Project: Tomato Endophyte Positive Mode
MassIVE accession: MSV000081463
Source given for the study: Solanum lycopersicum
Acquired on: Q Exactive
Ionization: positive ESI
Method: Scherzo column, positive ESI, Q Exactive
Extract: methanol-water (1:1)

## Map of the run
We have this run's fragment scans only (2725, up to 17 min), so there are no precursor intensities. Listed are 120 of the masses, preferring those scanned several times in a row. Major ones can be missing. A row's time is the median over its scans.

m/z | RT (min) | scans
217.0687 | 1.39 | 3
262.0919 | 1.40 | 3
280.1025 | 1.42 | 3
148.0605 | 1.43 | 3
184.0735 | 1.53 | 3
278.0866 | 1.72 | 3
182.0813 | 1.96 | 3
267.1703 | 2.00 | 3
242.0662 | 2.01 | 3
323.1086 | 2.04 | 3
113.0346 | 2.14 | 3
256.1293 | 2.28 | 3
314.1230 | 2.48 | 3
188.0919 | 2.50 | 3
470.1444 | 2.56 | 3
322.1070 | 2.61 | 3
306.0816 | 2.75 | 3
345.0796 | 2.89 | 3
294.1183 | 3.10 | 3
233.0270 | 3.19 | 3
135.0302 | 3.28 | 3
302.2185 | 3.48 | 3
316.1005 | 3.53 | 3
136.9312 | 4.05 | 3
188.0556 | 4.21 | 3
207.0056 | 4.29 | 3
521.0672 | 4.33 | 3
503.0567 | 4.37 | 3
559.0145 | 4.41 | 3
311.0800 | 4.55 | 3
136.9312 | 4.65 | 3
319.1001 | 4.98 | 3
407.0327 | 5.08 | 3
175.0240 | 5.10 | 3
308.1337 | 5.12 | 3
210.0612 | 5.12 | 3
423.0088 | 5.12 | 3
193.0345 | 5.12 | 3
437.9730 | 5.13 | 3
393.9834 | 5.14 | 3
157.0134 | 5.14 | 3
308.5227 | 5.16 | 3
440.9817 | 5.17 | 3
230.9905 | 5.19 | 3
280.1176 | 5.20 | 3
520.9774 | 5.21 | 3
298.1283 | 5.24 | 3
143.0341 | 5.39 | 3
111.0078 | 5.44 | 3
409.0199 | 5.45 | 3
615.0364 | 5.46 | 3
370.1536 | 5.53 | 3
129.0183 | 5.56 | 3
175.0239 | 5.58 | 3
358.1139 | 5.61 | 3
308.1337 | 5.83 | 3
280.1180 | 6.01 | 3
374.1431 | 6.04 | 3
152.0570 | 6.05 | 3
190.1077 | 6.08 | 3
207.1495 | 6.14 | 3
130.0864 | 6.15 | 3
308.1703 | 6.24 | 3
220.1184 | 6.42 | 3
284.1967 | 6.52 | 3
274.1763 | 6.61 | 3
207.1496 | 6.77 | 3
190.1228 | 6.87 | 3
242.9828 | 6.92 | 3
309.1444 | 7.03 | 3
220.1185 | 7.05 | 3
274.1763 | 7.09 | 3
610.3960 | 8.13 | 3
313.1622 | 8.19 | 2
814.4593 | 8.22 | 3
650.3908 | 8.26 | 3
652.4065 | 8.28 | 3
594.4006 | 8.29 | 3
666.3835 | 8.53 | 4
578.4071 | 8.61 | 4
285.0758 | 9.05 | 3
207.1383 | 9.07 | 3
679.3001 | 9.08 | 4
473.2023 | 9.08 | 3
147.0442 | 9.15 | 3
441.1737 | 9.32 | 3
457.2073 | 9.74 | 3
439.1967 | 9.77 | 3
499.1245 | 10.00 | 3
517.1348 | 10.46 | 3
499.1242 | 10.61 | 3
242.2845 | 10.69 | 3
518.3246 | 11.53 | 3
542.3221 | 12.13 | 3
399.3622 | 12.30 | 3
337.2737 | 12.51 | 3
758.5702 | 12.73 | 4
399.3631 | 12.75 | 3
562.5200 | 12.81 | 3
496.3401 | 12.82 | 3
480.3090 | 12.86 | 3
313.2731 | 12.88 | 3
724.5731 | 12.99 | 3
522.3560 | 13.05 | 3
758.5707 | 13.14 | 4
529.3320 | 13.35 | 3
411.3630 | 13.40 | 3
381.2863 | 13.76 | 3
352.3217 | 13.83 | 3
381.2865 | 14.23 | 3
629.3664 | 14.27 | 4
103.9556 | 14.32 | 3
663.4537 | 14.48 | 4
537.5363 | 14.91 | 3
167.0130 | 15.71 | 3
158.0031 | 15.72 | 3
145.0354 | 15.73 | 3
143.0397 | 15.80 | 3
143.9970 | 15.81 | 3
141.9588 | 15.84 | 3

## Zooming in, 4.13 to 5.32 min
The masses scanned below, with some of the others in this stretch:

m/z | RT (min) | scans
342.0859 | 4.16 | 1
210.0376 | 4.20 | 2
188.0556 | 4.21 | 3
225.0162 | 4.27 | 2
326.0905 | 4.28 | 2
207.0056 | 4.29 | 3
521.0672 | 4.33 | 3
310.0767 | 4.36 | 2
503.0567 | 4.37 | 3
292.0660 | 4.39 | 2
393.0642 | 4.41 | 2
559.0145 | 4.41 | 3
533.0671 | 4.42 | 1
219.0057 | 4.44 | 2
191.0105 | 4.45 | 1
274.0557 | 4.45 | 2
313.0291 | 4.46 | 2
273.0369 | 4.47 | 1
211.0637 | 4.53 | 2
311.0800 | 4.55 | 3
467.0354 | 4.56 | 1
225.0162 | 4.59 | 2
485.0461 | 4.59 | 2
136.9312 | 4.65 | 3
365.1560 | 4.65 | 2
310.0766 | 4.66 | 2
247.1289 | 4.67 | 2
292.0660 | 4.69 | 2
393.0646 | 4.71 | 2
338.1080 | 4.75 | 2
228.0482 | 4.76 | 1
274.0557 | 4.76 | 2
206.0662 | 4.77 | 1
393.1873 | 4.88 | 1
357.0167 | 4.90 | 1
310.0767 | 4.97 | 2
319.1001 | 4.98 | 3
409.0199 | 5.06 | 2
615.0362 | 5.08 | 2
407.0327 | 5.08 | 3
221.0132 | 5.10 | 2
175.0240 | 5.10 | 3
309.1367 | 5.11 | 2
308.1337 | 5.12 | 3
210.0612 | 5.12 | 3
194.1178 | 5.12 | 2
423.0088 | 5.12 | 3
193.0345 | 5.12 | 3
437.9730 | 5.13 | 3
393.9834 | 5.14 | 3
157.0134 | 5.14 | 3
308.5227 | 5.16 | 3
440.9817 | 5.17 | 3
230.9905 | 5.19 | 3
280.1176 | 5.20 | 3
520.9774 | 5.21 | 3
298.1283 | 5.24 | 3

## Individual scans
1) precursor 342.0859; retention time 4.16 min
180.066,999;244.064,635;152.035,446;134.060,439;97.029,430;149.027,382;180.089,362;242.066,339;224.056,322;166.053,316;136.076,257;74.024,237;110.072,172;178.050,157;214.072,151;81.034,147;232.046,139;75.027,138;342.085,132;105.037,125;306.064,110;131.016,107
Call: Losses from the precursor: 2 H2O to 306.064, C6H8O6 to 166.053. Formula candidates: C11H20NO9S+, score 0.51. Top candidate: [M+H]+ of C11H19NO9S. Under C11H20NO9S+: fragments: 306.064 C11H16NO7S+, 244.064 C10H14NO4S+, 242.066 C10H12NO6+, 232.046 C8H10NO7+, 224.056 C10H10NO5+, 214.072 C9H12NO5+, 180.066 C9H10NO3+, 178.050 C9H8NO3+, 166.053 C5H12NO3S+, 152.035 C7H6NO3+, 149.027 C5H9O3S+, 136.076 C8H10NO+, 134.060 C8H8NO+, 131.016 C5H7O2S+, 105.037 C4H9OS+, 97.029 C5H5O2+, 81.034 C5H5O+, 75.027 C3H7S+, 74.024 C2H4NO2+.

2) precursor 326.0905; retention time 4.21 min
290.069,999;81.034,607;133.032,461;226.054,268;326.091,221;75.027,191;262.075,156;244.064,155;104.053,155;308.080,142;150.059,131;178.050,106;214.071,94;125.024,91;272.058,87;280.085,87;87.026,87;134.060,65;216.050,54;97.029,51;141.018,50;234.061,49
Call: Ion C11H20NO8S+, likely [M+H]+ of C11H19NO8S; structure open. (p = 0.99).
Annotated peaks:
- 326.091 C11H20NO8S+ precursor
- 308.080 C11H18NO7S+ (H2O lost)
- 290.069 C11H16NO6S+ (2 H2O lost)
- 280.085 C10H18NO6S+ (CH2O2 lost)
- 272.058 C11H14NO5S+ (3 H2O lost)
- 262.075 C10H16NO5S+ (CH2O2 + H2O lost)
- 244.064 C10H14NO4S+
- 234.061 C8H12NO7+ (C3H8OS lost)
- 226.054 C10H12NO3S+
- 216.050 C8H10NO6+
- 214.071 C9H12NO5+
- 178.050 C9H8NO3+
- 150.059 C5H12NO2S+
- 141.018 C6H5O4+
- 134.060 C8H8NO+
- 133.032 C5H9O2S+
- 125.024 C6H5O3+
- 104.053 C4H10NS+
- 97.029 C5H5O2+
- 87.026 C4H7S+
- 81.034 C5H5O+
- 75.027 C3H7S+
Ranked candidates for C11H19NO8S [M+H]+:
- CSCCC(NC(=O)C1OC(O)C(O)C(O)C1O)C(=O)O (in silico) (17%)
- not listed (83%)

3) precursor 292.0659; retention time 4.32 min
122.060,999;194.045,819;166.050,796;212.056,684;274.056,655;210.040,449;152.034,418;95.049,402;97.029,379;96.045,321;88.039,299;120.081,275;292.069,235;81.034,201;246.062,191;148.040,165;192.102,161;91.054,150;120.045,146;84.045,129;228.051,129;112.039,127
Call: The ion is best explained as C10H14NO9+.
Annotated peaks:
- 292.069 C10H14NO9+ precursor
- 274.056 C10H12NO8+ (H2O lost)
- 246.062 C9H12NO7+ (CH2O2 lost)
- 228.051 C9H10NO6+ (CH2O2 + H2O lost)
- 212.056 C9H10NO5+ (CH4O4 lost)
- 210.040 C9H8NO5+
- 194.045 C9H8NO4+
- 166.050 C8H8NO3+
- 152.034 C7H6NO3+
- 148.040 C8H6NO2+
- 122.060 C7H8NO+
- 120.045 C7H6NO+
- 112.039 C5H6NO2+
- 97.029 C5H5O2+
- 96.045 C5H6NO+
- 95.049 C6H7O+
- 91.054 C7H7+
- 88.039 C3H6NO2+
- 84.045 C4H6NO+
- 81.034 C5H5O+

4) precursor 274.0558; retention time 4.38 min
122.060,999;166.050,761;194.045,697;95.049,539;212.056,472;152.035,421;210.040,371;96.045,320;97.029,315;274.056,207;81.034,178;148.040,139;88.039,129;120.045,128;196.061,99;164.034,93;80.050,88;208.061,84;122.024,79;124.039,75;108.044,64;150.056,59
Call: Tentative composition C10H12NO8+. (p = 0.50).
Annotated peaks:
- 274.056 C10H12NO8+ precursor
- 212.056 C9H10NO5+ (CH2O3 lost)
- 210.040 C9H8NO5+ (CH2O2 + H2O lost)
- 196.061 C9H10NO4+ (CH2O4 lost)
- 194.045 C9H8NO4+ (CH4O4 lost)
- 166.050 C8H8NO3+
- 164.034 C8H6NO3+
- 152.035 C7H6NO3+
- 150.056 C8H8NO2+
- 148.040 C8H6NO2+
- 124.039 C6H6NO2+
- 122.060 C7H8NO+
- 122.024 C6H4NO2+
- 120.045 C7H6NO+
- 108.044 C6H6NO+
- 97.029 C5H5O2+
- 96.045 C5H6NO+
- 95.049 C6H7O+
- 88.039 C3H6NO2+
- 81.034 C5H5O+
- 80.050 C5H6N+

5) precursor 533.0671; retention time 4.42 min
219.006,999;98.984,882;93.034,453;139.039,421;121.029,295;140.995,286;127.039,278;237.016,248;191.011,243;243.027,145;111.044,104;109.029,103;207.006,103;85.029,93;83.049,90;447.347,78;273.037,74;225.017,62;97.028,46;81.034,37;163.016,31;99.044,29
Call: Ion C13H27O18P2+, likely [M+H]+ of C13H26O18P2; structure open. (p = 0.94).
Annotated peaks:
- 273.037 C7H14O9P+
- 243.027 C6H12O8P+
- 237.016 C7H10O7P+
- 225.017 C6H10O7P+
- 219.006 C7H8O6P+
- 207.006 C6H8O6P+
- 191.011 C6H8O5P+
- 140.995 C2H6O5P+
- 139.039 C7H7O3+
- 127.039 C6H7O3+
- 121.029 C7H5O2+
- 111.044 C6H7O2+
- 109.029 C6H5O2+
- 98.984 H4O4P+
- 97.028 C5H5O2+
- 93.034 C6H5O+
- 85.029 C4H5O2+
- 83.049 C5H7O+

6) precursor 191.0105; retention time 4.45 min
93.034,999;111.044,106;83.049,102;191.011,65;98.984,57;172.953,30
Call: Tentative composition C6H8O5P+. (p = 0.84).
Annotated peaks:
- 191.011 C6H8O5P+ precursor
- 111.044 C6H7O2+ (HPO3 lost)
- 98.984 H4O4P+ (C6H4O lost)
- 93.034 C6H5O+ (H3PO4 lost)
- 83.049 C5H7O+
Ranked candidates for C6H7O5P [M+H]+:
- oxepin-4-yl dihydrogen phosphate, O=P(O)(O)OC1=CC=COC=C1 (13%)
- 7-oxabicyclo[4.1.0]hepta-2,4-dien-1-yl dihydrogen phosphate, O=P(O)(O)OC12C=CC=CC1O2 (5%)
- (6-oxocyclohexa-2,4-dien-1-yl) dihydrogen phosphate, O=C1C=CC=CC1OP(=O)(O)O (4%)
- not listed (78%)

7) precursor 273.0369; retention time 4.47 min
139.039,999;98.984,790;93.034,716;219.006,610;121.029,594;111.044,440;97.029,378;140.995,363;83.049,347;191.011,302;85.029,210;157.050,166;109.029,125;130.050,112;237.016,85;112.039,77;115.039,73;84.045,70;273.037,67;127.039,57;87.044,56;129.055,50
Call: Ion C7H14O9P+, likely [M+H]+ of C7H13O9P; structure open. (p = 0.90).
Annotated peaks:
- 273.037 C7H14O9P+ precursor
- 237.016 C7H10O7P+ (2 H2O lost)
- 219.006 C7H8O6P+ (3 H2O lost)
- 191.011 C6H8O5P+
- 140.995 C2H6O5P+
- 139.039 C7H7O3+
- 129.055 C6H9O3+
- 127.039 C6H7O3+
- 121.029 C7H5O2+
- 115.039 C5H7O3+
- 111.044 C6H7O2+
- 109.029 C6H5O2+
- 98.984 H4O4P+
- 97.029 C5H5O2+
- 93.034 C6H5O+
- 87.044 C4H7O2+
- 85.029 C4H5O2+
- 83.049 C5H7O+
Ranked candidates:
- C=C(C(=O)O)C(O)C(O)C(O)COP(=O)(O)O as [M+H]+ (in silico) (7%)
- Sedoheptulose 7-phosphate, O=C(CO)C(O)C(O)C(O)C(O)COP(=O)(O)O as [M+H-H2O]+ (3%)
- not listed (90%)

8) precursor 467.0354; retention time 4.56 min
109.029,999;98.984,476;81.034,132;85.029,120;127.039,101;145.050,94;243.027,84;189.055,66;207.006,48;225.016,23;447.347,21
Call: The ion is C12H21O15P2+. This ion alone may not settle the call. (p = 0.90).
Annotated peaks:
- 243.027 C6H12O8P+
- 207.006 C6H8O6P+
- 189.055 C11H9O3+
- 145.050 C6H9O4+
- 127.039 C6H7O3+
- 109.029 C6H5O2+
- 98.984 H4O4P+
- 85.029 C4H5O2+
- 81.034 C5H5O+

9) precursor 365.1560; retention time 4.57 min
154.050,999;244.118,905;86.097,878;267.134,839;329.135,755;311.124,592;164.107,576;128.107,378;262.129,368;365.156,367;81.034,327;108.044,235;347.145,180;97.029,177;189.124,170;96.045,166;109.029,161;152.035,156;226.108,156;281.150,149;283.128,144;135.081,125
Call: Ion C14H25N2O9+, likely [M+H]+ of C14H24N2O9; structure open. (p = 0.97).
Annotated peaks:
- 365.156 C14H25N2O9+ precursor
- 347.145 C14H23N2O8+ (H2O lost)
- 329.135 C14H21N2O7+ (2 H2O lost)
- 311.124 C14H19N2O6+ (3 H2O lost)
- 283.128 C13H19N2O5+
- 267.134 C13H19N2O4+
- 262.129 C11H20NO6+
- 244.118 C11H18NO5+
- 226.108 C11H16NO4+
- 189.124 C8H17N2O3+
- 164.107 C10H14NO+
- 154.050 C7H8NO3+
- 152.035 C7H6NO3+
- 135.081 C9H11O+
- 128.107 C7H14NO+
- 109.029 C6H5O2+
- 108.044 C6H6NO+
- 97.029 C5H5O2+
- 96.045 C5H6NO+
- 86.097 C5H12N+
- 81.034 C5H5O+
Ranked candidates for C14H24N2O9 [M+H]+:
- CC(C)CC(NC(=O)C1OC(O)C(O)C(O)C1O)C(=O)NCC(=O)O (in silico) (15%)
- not listed (85%)

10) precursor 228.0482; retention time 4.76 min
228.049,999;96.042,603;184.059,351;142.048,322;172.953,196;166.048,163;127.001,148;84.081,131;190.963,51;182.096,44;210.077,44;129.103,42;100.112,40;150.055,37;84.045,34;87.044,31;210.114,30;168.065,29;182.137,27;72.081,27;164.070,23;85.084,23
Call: Tentative composition C7H11NNaO6+. (p = 0.89).
Annotated peaks:
- 228.049 C7H11NNaO6+ precursor
- 184.059 C6H11NNaO4+ (CO2 lost)
- 166.048 C6H9NNaO3+ (CH2O3 lost)
- 142.048 C4H9NNaO3+ (C3H2O3 lost)
- 127.001 C3H4NaO4+
- 96.042 C3H7NNaO+
- 87.044 C4H7O2+
- 84.045 C4H6NO+
- 72.081 C4H10N+

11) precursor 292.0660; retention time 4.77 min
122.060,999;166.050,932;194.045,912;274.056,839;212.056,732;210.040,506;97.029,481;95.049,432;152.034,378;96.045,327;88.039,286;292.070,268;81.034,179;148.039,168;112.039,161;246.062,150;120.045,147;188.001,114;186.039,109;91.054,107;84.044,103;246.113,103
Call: Precursor ion composition C10H14NO9+; no structure assigned.
Annotated peaks:
- 292.070 C10H14NO9+ precursor
- 274.056 C10H12NO8+ (H2O lost)
- 246.062 C9H12NO7+ (CH2O2 lost)
- 212.056 C9H10NO5+ (CH4O4 lost)
- 210.040 C9H8NO5+
- 194.045 C9H8NO4+
- 186.039 C7H8NO5+
- 166.050 C8H8NO3+
- 152.034 C7H6NO3+
- 148.039 C8H6NO2+
- 122.060 C7H8NO+
- 120.045 C7H6NO+
- 112.039 C5H6NO2+
- 97.029 C5H5O2+
- 96.045 C5H6NO+
- 95.049 C6H7O+
- 91.054 C7H7+
- 88.039 C3H6NO2+
- 84.044 C4H6NO+
- 81.034 C5H5O+

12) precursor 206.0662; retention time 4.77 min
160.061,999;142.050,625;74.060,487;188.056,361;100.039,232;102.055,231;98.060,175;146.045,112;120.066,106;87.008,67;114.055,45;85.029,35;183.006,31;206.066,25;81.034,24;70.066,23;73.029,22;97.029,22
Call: Ion C7H12NO6+, likely [M+H]+ of C7H11NO6; structure open. (p = 0.99).
Annotated peaks:
- 206.066 C7H12NO6+ precursor
- 188.056 C7H10NO5+ (H2O lost)
- 160.061 C6H10NO4+ (CH2O2 lost)
- 146.045 C5H8NO4+ (C2H4O2 lost)
- 142.050 C6H8NO3+ (CH2O2 + H2O lost)
- 120.066 C4H10NO3+ (C3H2O3 lost)
- 114.055 C5H8NO2+ (C2H4O4 lost)
- 102.055 C4H8NO2+
- 100.039 C4H6NO2+
- 98.060 C5H8NO+
- 87.008 C3H3O3+
- 74.060 C3H8NO+
Ranked candidates for C7H11NO6 [M+H]+:
- CC(O)C(NC(=O)CC(=O)O)C(=O)O (in silico) (19%)
- 2-amino-4-(2-carboxyacetyl)oxybutanoic acid, NC(CCOC(=O)CC(=O)O)C(=O)O (6%)
- not listed (75%)

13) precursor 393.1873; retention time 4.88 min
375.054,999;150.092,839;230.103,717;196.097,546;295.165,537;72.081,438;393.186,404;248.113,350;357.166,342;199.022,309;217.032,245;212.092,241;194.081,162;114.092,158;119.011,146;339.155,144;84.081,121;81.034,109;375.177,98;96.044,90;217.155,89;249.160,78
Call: Losses from the precursor: 2 H2O to 357.166, 3 H2O to 339.155. Small ions: 150.092 C9H12NO+, 114.092 C6H12NO+, 96.044 C5H6NO+, 84.081 C5H10N+, 81.034 C5H5O+, 72.081 C4H10N+.

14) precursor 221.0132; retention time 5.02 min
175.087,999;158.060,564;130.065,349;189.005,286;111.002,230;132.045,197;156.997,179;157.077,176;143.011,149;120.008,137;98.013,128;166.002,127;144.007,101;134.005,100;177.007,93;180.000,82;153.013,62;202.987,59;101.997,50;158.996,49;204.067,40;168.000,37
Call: Losses from the precursor: CH2O2 + H2O to 156.997.

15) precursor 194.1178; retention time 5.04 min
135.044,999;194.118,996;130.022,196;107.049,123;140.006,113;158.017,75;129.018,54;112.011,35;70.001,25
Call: The ion is C11H16NO2+. This scan alone may not settle the call. (p = 0.98).
Annotated peaks:
- 194.118 C11H16NO2+ precursor
- 135.044 C8H7O2+ (C3H9N lost)
- 107.049 C7H7O+ (C4H9NO lost)

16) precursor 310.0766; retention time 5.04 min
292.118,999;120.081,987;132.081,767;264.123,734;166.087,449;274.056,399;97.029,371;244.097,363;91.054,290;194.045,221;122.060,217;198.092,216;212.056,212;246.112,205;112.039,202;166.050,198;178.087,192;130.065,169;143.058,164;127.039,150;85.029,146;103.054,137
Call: Losses from the precursor: 2 H2O to 274.056. Small ions: 112.039 C5H6NO2+, 103.054 C8H7+, 97.029 C5H5O2+, 91.054 C7H7+, 85.029 C4H5O2+.

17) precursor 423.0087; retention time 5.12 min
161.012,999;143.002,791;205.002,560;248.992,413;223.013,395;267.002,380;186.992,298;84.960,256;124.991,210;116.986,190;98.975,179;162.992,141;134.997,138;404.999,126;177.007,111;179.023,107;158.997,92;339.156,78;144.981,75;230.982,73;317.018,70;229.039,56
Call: Reads as metal adduct ion. (p = 0.62)

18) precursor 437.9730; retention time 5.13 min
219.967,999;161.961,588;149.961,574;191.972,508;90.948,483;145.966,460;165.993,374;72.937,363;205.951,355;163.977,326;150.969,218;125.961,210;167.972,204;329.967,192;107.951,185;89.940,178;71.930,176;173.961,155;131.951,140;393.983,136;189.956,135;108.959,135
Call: Reads as inorganic or metal-containing ion. (p = 0.80)

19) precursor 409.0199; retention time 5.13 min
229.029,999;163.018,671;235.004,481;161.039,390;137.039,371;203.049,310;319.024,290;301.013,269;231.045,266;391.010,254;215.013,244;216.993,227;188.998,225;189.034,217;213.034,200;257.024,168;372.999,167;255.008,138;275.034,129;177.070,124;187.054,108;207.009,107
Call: Reads as metal adduct ion. (p = 0.76)

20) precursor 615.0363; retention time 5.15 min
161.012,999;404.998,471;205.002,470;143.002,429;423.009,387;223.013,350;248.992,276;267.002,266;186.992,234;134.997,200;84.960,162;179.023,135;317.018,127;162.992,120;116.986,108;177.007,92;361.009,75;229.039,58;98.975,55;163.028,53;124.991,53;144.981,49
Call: Formula candidates: C21H21NaO18P+, score 0.14.

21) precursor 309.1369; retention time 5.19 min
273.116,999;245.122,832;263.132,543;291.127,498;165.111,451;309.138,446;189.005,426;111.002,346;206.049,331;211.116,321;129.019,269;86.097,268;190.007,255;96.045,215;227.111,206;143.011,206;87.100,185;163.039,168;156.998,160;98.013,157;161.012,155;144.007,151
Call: Tentative composition C12H22NO8+. The selected precursor is its M+1 isotope peak.

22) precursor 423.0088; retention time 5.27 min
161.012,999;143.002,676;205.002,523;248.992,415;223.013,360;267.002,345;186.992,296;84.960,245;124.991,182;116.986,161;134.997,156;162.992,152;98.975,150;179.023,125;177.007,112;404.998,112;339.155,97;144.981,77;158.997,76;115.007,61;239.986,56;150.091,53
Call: Reads as metal adduct ion. (p = 0.62)

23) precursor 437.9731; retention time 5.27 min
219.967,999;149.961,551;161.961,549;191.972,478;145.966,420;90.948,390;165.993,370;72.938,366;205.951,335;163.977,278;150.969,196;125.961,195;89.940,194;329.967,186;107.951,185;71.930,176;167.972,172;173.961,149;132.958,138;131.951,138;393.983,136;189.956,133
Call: Reads as inorganic or metal-containing ion. (p = 0.80)

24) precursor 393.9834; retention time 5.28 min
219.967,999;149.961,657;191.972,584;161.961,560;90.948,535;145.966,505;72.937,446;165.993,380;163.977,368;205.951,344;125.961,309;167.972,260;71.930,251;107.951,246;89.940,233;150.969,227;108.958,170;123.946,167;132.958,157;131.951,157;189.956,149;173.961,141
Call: Reads as inorganic or metal-containing ion. (p = 0.80)

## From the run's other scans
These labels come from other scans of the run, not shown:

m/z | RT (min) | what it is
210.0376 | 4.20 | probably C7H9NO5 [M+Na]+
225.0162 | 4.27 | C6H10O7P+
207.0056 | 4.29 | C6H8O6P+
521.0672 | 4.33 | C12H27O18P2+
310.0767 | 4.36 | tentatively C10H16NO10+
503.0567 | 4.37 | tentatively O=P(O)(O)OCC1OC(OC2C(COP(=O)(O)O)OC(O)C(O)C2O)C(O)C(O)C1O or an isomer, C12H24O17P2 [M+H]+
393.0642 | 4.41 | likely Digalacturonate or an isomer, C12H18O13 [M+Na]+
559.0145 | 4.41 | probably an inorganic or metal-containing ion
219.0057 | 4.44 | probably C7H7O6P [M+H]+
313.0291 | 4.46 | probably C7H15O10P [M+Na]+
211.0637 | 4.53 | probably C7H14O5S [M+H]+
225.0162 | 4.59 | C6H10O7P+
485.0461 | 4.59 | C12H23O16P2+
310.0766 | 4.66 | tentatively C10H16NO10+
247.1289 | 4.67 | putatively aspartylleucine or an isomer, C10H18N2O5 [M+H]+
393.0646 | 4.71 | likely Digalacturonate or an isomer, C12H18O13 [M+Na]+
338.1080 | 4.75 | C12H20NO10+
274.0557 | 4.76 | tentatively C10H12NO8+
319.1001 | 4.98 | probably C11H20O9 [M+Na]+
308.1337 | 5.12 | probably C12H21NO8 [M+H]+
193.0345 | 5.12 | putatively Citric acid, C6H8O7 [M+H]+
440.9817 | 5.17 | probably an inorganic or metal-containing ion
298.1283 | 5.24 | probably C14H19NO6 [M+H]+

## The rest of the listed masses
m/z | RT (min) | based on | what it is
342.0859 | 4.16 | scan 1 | unknown
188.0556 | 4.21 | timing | probably [M+H]+ of the molecule that gives 210.0376 (C7H9NO5)
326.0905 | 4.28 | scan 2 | probably C11H19NO8S [M+H]+
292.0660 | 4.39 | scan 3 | C10H14NO9+
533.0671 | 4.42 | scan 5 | probably C13H26O18P2 [M+H]+
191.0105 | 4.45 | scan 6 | tentatively C6H8O5P+
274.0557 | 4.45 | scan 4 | tentatively C10H12NO8+
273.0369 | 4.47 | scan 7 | probably C7H13O9P [M+H]+
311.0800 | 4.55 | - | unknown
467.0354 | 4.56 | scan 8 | probably C12H21O15P2+
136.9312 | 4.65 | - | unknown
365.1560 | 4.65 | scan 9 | probably C14H24N2O9 [M+H]+
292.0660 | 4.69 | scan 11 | C10H14NO9+
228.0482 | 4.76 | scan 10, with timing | probably [M+Na]+ of the molecule that gives 206.0662 (C7H11NO6)
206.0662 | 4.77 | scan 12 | probably C7H11NO6 [M+H]+
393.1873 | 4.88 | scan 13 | unknown
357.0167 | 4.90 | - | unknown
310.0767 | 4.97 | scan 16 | unknown
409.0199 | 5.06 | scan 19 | probably a metal adduct ion
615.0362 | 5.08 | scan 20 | unknown
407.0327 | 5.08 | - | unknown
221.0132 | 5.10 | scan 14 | unknown
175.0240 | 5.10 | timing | probably [M+H-H2O]+ of the molecule that gives 193.0345 (putatively Citric acid)
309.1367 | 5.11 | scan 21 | perhaps an isotope peak of C12H22NO8+
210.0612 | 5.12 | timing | probably [M+NH4]+ of the molecule that gives 193.0345 (putatively Citric acid)
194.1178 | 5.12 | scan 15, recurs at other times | probably C11H16NO2+ (perhaps background, or a peak's tail)
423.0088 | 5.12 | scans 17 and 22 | probably a metal adduct ion
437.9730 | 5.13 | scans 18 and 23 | probably an inorganic or metal-containing ion
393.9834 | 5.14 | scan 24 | probably an inorganic or metal-containing ion
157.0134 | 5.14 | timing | probably [M+H-2H2O]+ of the molecule that gives 193.0345 (putatively Citric acid)
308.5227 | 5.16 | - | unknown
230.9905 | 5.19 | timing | probably [M+K]+ of the molecule that gives 193.0345 (putatively Citric acid)
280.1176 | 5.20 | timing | probably [M+H-H2O]+ of the molecule that gives 298.1283 (C14H19NO6)
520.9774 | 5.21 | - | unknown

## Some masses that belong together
- At 4.20 min, 2 masses probably come from one molecule, C7H9NO5: 210.0376 [M+Na]+ and 188.0556 [M+H]+.
- At 4.77 min, 2 masses probably come from one molecule, C7H11NO6: 206.0662 [M+H]+ and 228.0482 [M+Na]+.
- At 5.12 min, 5 masses probably come from one molecule, putatively Citric acid (C6H8O7): 193.0345 [M+H]+, 210.0612 [M+NH4]+, 230.9905 [M+K]+, 175.0240 [M+H-H2O]+ and 157.0134 [M+H-2H2O]+.
- At 5.24 min, 2 masses probably come from one molecule, C14H19NO6: 298.1283 [M+H]+ and 280.1176 [M+H-H2O]+.